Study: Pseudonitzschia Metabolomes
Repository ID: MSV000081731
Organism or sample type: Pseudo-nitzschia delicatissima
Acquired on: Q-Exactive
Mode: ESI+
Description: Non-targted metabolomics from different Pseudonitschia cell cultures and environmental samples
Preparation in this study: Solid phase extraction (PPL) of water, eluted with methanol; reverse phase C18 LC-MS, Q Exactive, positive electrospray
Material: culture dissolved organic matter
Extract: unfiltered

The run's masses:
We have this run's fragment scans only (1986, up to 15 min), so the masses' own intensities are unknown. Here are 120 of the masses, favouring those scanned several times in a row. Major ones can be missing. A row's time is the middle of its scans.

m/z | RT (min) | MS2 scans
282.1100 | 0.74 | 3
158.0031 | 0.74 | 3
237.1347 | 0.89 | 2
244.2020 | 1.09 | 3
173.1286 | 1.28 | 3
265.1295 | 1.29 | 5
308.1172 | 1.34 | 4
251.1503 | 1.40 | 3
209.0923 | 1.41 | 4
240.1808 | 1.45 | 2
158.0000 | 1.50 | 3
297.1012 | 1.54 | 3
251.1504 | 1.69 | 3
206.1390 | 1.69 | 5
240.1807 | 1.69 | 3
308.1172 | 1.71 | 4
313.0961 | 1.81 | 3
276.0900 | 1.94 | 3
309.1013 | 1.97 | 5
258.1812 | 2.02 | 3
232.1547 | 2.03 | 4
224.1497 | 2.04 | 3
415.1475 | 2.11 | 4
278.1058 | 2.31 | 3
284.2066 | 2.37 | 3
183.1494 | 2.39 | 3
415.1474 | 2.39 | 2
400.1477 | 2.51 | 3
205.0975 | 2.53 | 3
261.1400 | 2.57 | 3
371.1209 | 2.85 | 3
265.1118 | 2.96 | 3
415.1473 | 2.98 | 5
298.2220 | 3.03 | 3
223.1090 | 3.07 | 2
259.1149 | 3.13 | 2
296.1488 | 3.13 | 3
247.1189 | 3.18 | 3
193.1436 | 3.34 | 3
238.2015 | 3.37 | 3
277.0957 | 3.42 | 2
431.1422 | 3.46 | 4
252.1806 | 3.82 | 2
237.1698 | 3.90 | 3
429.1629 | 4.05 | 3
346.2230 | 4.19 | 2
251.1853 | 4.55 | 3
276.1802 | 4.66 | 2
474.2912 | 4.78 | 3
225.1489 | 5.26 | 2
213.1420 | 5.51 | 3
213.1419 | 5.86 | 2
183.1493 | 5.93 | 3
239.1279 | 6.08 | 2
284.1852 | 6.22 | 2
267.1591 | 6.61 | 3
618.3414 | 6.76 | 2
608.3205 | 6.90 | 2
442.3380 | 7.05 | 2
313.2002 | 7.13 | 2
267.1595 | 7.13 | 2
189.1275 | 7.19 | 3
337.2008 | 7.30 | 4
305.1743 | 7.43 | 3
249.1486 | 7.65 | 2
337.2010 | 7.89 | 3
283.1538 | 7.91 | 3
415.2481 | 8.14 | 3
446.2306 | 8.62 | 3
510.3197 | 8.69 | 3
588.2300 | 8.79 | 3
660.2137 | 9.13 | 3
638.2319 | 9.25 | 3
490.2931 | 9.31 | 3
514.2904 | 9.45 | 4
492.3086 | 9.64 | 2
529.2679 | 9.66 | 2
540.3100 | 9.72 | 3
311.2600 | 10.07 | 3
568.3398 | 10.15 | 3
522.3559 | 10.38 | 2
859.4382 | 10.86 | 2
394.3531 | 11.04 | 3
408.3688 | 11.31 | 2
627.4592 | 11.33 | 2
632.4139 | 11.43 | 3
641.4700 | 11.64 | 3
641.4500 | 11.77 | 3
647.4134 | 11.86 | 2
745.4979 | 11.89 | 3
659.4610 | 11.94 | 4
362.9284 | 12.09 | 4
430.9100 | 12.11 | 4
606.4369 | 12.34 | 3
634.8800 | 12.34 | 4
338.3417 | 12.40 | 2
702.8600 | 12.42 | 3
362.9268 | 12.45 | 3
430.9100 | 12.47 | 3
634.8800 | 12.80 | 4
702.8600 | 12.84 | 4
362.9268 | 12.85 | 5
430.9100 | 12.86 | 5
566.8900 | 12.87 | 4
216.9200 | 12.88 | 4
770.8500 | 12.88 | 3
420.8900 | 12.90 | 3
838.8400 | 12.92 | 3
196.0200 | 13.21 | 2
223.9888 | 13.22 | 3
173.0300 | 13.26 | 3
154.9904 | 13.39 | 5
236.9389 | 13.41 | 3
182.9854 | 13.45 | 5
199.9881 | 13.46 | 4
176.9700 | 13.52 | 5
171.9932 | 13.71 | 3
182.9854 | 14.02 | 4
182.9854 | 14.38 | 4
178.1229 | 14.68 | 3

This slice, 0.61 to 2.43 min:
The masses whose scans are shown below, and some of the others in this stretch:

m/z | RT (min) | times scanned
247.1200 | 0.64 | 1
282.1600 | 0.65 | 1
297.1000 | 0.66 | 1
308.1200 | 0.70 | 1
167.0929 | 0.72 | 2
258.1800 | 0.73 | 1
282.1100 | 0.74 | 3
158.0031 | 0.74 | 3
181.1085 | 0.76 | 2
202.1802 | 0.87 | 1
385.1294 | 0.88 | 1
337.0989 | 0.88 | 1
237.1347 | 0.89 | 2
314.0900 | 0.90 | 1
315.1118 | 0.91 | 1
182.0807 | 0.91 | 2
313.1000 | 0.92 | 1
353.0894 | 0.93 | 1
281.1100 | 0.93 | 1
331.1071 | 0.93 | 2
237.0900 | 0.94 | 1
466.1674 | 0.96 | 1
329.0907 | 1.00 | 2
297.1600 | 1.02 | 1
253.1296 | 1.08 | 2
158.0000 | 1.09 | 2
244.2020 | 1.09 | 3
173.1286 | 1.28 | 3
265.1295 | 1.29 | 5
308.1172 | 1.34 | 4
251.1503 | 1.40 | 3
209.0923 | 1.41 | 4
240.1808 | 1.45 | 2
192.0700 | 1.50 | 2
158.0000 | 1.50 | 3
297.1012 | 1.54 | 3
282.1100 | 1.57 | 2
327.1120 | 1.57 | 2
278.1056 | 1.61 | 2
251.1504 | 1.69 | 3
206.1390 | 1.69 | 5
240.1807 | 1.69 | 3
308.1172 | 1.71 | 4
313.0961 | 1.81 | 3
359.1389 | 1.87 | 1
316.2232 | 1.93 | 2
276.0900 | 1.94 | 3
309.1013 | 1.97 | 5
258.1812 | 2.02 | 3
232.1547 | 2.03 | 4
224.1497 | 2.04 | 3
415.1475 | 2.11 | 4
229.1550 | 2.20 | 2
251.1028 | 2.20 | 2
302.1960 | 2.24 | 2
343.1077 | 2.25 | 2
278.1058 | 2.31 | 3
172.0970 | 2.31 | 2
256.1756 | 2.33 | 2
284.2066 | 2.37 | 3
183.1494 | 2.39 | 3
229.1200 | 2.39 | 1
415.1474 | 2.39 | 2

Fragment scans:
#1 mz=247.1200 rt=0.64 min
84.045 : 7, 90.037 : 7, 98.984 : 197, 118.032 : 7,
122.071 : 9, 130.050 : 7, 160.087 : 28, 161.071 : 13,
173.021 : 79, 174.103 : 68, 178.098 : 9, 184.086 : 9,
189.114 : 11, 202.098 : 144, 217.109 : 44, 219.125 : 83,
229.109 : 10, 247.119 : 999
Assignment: Neutral losses: CO to 219.125, CH2O to 217.109, CH3NO to 202.098. Small ions: 174.103 C10H12N3+, 160.087 C9H10N3+.

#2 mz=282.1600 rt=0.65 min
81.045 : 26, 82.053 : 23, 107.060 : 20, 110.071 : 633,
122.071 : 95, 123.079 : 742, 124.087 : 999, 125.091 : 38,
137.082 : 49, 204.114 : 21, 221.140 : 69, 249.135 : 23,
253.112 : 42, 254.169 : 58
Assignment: Tentative formulas, best first: C17H20N3O+, score 0.89. Top candidate: [M+H]+ of C17H19N3O. Assuming C17H20N3O+: peaks explained: 124.087 C6H10N3+, 122.071 C6H8N3+, 110.071 C5H8N3+.

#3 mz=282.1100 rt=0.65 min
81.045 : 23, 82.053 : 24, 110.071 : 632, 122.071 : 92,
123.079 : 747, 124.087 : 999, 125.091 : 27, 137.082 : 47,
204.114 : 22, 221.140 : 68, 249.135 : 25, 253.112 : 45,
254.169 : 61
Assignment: Tentative formulas, best first: C13H20N3S2+, score 0.10. Small ions: 124.087 C6H10N3+, 122.071 C6H8N3+, 110.071 C5H8N3+. Commonly read as 110.071 (histidine immonium), though other structures fit.

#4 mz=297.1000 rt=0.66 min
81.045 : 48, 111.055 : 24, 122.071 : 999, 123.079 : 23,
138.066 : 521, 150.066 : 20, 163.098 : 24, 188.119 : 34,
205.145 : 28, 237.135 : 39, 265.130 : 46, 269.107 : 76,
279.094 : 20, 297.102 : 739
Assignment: Tentative formulas, best first: C12H14FN4O4+, score 0.30. Small ions: 138.066 C6H8N3O+, 122.071 C6H8N3+.

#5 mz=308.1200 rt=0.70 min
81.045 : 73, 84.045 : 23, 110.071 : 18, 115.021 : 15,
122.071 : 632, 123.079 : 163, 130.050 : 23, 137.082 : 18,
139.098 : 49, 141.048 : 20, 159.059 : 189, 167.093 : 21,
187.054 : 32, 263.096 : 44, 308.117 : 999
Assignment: Small ions: 122.071 C6H8N3+, 81.045 C4H5N2+.

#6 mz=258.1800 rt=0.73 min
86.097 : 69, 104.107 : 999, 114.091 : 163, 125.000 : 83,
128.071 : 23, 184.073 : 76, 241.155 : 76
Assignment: Likely formula C12H23N3O3 ([M+H]+, ion C12H24N3O3+). This scan alone may not settle the call. (p = 0.75).
Possible structures for C12H23N3O3 [M+H]+ (probability):
NC(=O)CCCCCNC(=O)CCCCC(N)=O (in silico), p=0.13
something else, p=0.87
Peaks:
86.097 = C5H12N+ (C7H12N2O3 lost)
104.107 = C5H14NO+ (C7H10N2O2 lost)
114.091 = C6H12NO+ (C6H12N2O2 lost)
241.155 = C12H21N2O3+ (NH3 lost)

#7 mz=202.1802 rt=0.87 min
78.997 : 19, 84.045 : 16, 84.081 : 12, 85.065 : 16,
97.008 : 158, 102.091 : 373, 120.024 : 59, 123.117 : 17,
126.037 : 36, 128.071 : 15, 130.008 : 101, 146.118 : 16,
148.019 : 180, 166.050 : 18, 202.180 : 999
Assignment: Ion formula C11H24NO2+; adduct and structure open.

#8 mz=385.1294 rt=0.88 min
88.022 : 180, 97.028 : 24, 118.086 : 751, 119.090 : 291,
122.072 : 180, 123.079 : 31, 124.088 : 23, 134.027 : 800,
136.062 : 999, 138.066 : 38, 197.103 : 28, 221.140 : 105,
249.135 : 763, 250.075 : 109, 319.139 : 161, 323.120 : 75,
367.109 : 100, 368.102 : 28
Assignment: [M+H]+ of C14H20N6O5S, probably S-adenosylhomocysteine, Nc1ncnc2c1ncn2C1OC(CSCCC(N)C(=O)O)C(O)C1O. (p = 0.86). Class: 5'-deoxyribonucleosides.
Possible structures for C14H20N6O5S [M+H]+ (probability):
S-adenosylhomocysteine, Nc1ncnc2c1ncn2C1OC(CSCCC(N)C(=O)O)C(O)C1O, p=0.86
Nc1ccnc2c1nnn2C1OC(CSCCC(N)C(=O)O)C(O)C1O, p=0.08
something else, p=0.06
Peaks:
88.022 = C3H6NS+
118.086 = C5H12NO2+
122.072 = C6H8N3+
134.027 = C4H8NO2S+ (piece *SCCC(N)C(=O)O)
136.062 = C5H6N5+ protonated adenine
221.140 = C11H17N4O+ (C3H4N2O4S lost)
249.135 = C12H17N4O2+ (C2H4N2O3S lost)

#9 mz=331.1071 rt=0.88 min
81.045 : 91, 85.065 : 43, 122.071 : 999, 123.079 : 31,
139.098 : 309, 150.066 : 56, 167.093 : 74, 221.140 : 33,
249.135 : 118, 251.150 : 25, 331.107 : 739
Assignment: Best ion formula, uncertain: C12H19N4O5S+. (p = 0.69).
Possible structures for C12H18N4O5S [M+H]+ (probability):
CC(=C(CCO)S(=O)(=O)O)N(C=O)Cc1cnc(C)nc1N, p=0.13
something else, p=0.87
Peaks:
81.045 = C4H5N2+
85.065 = C5H9O+
122.071 = C6H8N3+
139.098 = C6H11N4+ (C6H8O5S lost)
150.066 = C7H8N3O+ (C5H11NO4S lost)
167.093 = C7H11N4O+ (C5H8O4S lost)
249.135 = C12H17N4O2+ (H2O3S lost)
331.107 = precursor

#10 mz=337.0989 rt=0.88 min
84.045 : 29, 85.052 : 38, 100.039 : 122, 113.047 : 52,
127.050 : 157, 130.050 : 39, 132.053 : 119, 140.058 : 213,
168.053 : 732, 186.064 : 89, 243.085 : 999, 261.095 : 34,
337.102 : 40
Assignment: Small ions: 127.050 C5H7N2O2+, 100.039 C4H6NO2+.

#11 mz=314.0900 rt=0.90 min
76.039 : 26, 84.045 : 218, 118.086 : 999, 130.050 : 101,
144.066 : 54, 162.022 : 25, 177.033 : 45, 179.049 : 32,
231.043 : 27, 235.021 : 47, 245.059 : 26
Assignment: Small ions: 144.066 C6H10NO3+, 130.050 C5H8NO3+, 118.086 C5H12NO2+, 84.045 C4H6NO+. Commonly read as 84.045 (glutamate or glutamine fragment), though other structures fit.

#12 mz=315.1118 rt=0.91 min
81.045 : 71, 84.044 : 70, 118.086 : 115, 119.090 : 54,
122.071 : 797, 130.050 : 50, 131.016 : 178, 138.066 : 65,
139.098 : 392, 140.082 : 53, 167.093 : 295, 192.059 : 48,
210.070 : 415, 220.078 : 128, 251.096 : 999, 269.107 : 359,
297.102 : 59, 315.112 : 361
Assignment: Best ion formula, uncertain: C12H19N4O4S+. (p = 0.64).
Possible structures for C12H18N4O4S [M+H]+ (probability):
CC(=C(CCO)S(=O)O)N(C=O)Cc1cnc(C)nc1N, p=0.12
something else, p=0.88
Peaks:
81.045 = C4H5N2+
84.044 = C4H6NO+
118.086 = C5H12NO2+ (C7H7N3O2S lost)
122.071 = C6H8N3+ (C6H11NO4S lost)
130.050 = C5H8NO3+ (C7H11N3OS lost)
131.016 = C5H7O2S+ (C7H12N4O2 lost)
138.066 = C6H8N3O+ (C6H11NO3S lost)
139.098 = C6H11N4+ (C6H8O4S lost)
140.082 = C6H10N3O+ (C6H9NO3S lost)
167.093 = C7H11N4O+ (C5H8O3S lost)
192.059 = C9H10N3S+ (C3H9NO4 lost)
210.070 = C9H12N3OS+ (C3H7NO3 lost)
220.078 = C10H12N4S+•
251.096 = C11H15N4OS+ (CH2O2 + H2O lost)
269.107 = C11H17N4O2S+ (CH2O2 lost)
297.102 = C12H17N4O3S+ (H2O lost)
315.112 = precursor

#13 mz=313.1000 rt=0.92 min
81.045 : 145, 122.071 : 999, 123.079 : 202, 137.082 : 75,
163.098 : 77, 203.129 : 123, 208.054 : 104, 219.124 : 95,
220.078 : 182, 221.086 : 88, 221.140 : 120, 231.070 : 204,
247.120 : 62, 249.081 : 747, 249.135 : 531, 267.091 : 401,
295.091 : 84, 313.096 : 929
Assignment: Likely metal adduct ion. (p = 0.61)

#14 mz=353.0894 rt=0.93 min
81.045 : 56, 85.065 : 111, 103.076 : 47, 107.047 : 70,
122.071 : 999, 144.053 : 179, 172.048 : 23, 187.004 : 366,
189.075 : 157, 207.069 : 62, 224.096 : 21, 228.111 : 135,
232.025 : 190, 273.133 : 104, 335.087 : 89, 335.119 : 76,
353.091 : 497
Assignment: Best ion formula, uncertain: C12H18N4NaO5S+. (p = 0.51).
Peaks:
81.045 = C4H5N2+
85.065 = C5H9O+
103.076 = C5H11O2+
107.047 = C5H8NaO+
122.071 = C6H8N3+
144.053 = C6H7N3Na+
207.069 = C8H15O4S+ (C4H3N4NaO lost)
228.111 = C11H15N3NaO+ (CH3NO4S lost)
232.025 = C6H11NNaO5S+ (C6H7N3 lost)
273.133 = C12H18N4NaO2+ (SO3 lost)
353.091 = precursor

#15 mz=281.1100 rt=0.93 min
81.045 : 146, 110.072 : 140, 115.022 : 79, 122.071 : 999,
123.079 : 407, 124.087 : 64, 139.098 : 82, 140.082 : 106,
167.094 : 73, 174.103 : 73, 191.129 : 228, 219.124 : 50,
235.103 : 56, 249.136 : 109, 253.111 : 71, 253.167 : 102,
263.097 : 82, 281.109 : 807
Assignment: Tentative formulas, best first: C8H17N4O7+, score 0.54. Top candidate: [M+H]+ of C8H16N4O7. Assuming C8H17N4O7+: fragment formulas: 167.094 C7H11N4O+, 140.082 C6H10N3O+, 139.098 C6H11N4+, 124.087 C6H10N3+, 122.071 C6H8N3+, 110.072 C5H8N3+, 81.045 C4H5N2+.

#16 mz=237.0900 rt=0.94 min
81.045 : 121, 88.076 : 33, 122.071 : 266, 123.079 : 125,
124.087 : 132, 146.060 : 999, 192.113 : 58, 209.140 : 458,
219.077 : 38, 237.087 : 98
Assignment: Best ion formula, uncertain: C11H13N2O4+. (p = 0.82).
Possible structures for C11H12N2O4 [M+H]+ (probability):
Formylkynurenine, NC(CC(=O)c1ccccc1NC=O)C(=O)O, p=0.14
3-(3-hydroxy-2-oxo-2,3-dihydro-1H-indol-3-yl)-alanine, NC(CC1(O)C(=O)Nc2ccccc21)C(=O)O, p=0.05
4-(2-aminophenyl)-2-formamido-4-oxobutanoic acid, Nc1ccccc1C(=O)CC(NC=O)C(=O)O, p=0.03
something else, p=0.78
Peaks:
81.045 = C4H5N2+ (C7H8O4 lost)
146.060 = C9H8NO+ (C2H5NO3 lost)
237.087 = precursor

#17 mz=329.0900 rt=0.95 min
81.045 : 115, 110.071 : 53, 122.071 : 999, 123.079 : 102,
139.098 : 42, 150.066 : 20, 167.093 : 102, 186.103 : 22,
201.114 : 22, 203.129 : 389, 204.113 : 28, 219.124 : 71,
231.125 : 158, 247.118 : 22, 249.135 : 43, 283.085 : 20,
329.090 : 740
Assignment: Best ion formula, uncertain: C12H17N4O5S+. (p = 0.61).
Peaks:
81.045 = C4H5N2+
110.071 = C5H8N3+
122.071 = C6H8N3+
123.079 = C6H9N3+•
139.098 = C6H11N4+ (C6H6O5S lost)
167.093 = C7H11N4O+ (C5H6O4S lost)
203.129 = C11H15N4+ (CH2O5S lost)
219.124 = C11H15N4O+ (CH2O4S lost)
231.125 = C12H15N4O+ (H2O4S lost)
249.135 = C12H17N4O2+ (SO3 lost)
329.090 = precursor

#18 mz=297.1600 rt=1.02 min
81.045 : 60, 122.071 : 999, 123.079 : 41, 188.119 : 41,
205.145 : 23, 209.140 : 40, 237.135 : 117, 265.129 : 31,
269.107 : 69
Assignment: Small ions: 122.071 C6H8N3+, 81.045 C4H5N2+.

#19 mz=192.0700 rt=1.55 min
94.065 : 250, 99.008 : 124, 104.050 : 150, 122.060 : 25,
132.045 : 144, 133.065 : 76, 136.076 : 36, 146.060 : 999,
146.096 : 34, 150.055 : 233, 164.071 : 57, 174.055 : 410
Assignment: Likely formula C7H13NO3S ([M+H]+, ion C7H14NO3S+). Some main peaks are unassigned, so the spectrum may be mixed.

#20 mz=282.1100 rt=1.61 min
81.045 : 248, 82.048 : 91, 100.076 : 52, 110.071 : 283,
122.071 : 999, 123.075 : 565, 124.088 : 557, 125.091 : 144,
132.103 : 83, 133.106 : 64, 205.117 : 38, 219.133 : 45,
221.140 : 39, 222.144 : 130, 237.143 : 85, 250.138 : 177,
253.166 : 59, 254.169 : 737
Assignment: Small ions: 132.103 C6H14NO2+, 122.071 C6H8N3+, 110.071 C5H8N3+, 81.045 C4H5N2+. Commonly read as 110.071 (histidine immonium), though other structures fit.

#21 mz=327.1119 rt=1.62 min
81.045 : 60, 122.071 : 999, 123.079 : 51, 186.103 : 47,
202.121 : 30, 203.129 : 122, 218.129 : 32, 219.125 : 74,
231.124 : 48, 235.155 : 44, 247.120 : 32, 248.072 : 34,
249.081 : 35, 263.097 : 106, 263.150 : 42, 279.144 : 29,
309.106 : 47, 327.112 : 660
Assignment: Tentative formulas, best first: C13H19N4O4S+, score 0.41. Neutral losses: CH2O2 + H2O to 263.097. Small ions: 122.071 C6H8N3+, 81.045 C4H5N2+.

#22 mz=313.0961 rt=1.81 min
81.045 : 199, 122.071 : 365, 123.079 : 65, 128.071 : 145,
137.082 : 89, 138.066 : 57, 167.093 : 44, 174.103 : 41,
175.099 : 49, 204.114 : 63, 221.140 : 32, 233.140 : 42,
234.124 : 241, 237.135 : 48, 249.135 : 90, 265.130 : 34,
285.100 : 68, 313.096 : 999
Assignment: Tentative formulas, best first: C12H17N4O4S+, score 0.11. Neutral losses: CO to 285.100, SO3 to 233.140. Small ions: 138.066 C6H8N3O+, 137.082 C6H9N4+, 128.071 C6H10NO2+, 122.071 C6H8N3+, 81.045 C4H5N2+.

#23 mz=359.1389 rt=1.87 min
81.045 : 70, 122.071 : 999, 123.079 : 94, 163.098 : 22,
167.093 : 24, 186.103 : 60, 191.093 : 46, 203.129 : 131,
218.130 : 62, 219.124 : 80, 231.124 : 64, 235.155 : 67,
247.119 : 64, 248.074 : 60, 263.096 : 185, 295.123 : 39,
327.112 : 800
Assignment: Tentative formulas, best first: C14H23N4O5S+, score 0.18. Neutral losses: CH4O to 327.112. Small ions: 122.071 C6H8N3+, 81.045 C4H5N2+.

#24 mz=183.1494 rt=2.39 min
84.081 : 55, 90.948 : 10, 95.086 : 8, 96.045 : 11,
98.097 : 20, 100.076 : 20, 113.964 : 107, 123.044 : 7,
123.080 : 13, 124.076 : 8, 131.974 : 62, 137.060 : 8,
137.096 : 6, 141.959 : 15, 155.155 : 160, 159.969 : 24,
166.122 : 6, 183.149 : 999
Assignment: Neutral losses: CO to 155.155. Small ions: 155.155 C9H19N2+, 124.076 C7H10NO+, 123.080 C8H11O+, 100.076 C5H10NO+, 98.097 C6H12N+, 96.045 C5H6NO+, 84.081 C5H10N+. Commonly read as 84.081 (lysine or pipecolate immonium), though other structures fit.

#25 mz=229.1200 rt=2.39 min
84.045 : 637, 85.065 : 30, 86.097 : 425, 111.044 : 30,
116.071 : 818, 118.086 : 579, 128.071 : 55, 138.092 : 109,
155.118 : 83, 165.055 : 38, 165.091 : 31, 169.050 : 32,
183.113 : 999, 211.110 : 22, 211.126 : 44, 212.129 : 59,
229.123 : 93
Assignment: [M+H]+ of C10H16N2O4; a weak lead is Pyroglutamylvaline, CC(C)C(NC(=O)C1CCC(=O)N1)C(=O)O or something close to it. (p = 0.61). Class: Carboxylic acids and derivatives.
Peaks:
84.045 = C4H6NO+ (C6H11NO3 lost)
86.097 = C5H12N+ (C5H5NO4 lost)
116.071 = C5H10NO2+ (C5H7NO2 lost)
118.086 = C5H12NO2+ (C5H5NO2 lost)
128.071 = C6H10NO2+ (C4H7NO2 lost)
138.092 = C8H12NO+ (C2H5NO3 lost)
155.118 = C8H15N2O+ (C2H2O3 lost)
183.113 = C9H15N2O2+ (CH2O2 lost)

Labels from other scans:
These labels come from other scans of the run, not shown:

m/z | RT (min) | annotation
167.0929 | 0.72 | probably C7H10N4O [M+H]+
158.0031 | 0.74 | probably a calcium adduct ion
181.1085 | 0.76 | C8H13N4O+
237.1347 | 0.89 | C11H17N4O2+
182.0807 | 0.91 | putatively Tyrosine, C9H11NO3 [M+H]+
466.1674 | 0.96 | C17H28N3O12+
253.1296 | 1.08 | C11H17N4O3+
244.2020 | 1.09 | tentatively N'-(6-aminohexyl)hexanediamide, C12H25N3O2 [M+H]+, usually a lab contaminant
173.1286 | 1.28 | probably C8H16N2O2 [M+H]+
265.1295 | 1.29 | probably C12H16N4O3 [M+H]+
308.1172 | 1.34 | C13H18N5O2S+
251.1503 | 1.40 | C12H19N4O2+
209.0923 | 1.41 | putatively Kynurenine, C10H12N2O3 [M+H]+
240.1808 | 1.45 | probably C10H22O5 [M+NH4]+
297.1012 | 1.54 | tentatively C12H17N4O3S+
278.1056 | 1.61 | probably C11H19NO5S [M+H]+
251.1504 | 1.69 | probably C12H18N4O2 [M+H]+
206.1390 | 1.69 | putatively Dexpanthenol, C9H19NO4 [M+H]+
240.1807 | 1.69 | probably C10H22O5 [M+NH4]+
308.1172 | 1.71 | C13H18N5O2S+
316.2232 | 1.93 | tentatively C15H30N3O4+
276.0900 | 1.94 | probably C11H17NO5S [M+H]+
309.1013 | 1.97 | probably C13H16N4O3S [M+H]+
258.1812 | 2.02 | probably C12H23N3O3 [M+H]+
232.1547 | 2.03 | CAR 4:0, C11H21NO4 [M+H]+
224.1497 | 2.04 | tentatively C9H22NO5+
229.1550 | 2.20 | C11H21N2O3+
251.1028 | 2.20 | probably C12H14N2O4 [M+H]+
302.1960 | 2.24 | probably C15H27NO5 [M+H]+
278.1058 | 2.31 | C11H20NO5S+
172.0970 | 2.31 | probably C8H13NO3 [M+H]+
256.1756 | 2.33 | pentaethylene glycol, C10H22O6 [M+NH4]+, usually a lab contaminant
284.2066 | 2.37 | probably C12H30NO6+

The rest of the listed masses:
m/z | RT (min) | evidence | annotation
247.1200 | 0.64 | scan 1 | not assigned
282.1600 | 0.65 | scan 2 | not assigned
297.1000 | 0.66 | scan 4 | not assigned
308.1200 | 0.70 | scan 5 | not assigned
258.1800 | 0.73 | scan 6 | probably C12H23N3O3 [M+H]+
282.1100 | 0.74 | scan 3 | not assigned
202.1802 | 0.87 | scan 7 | probably C11H24NO2+
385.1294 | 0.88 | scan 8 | likely S-adenosylhomocysteine, C14H20N6O5S [M+H]+
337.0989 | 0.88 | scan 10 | not assigned
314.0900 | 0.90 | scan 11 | not assigned
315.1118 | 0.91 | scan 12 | tentatively C12H19N4O4S+
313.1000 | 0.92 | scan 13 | probably a metal adduct ion
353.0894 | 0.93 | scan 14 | tentatively C12H18N4NaO5S+
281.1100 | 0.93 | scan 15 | not assigned
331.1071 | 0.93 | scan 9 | tentatively C12H19N4O5S+
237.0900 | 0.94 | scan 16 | tentatively C11H13N2O4+
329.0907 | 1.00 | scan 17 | tentatively C12H17N4O5S+
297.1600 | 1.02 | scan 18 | not assigned
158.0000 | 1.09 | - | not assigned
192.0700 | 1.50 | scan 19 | probably C7H13NO3S [M+H]+ (the spectrum may be mixed)
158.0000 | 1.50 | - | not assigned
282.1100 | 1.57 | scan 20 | not assigned
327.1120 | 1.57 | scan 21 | not assigned
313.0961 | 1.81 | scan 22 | not assigned
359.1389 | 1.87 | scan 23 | not assigned
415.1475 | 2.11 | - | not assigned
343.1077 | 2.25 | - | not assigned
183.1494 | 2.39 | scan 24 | not assigned
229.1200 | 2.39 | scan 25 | tentatively Pyroglutamylvaline or an isomer, C10H16N2O4 [M+H]+
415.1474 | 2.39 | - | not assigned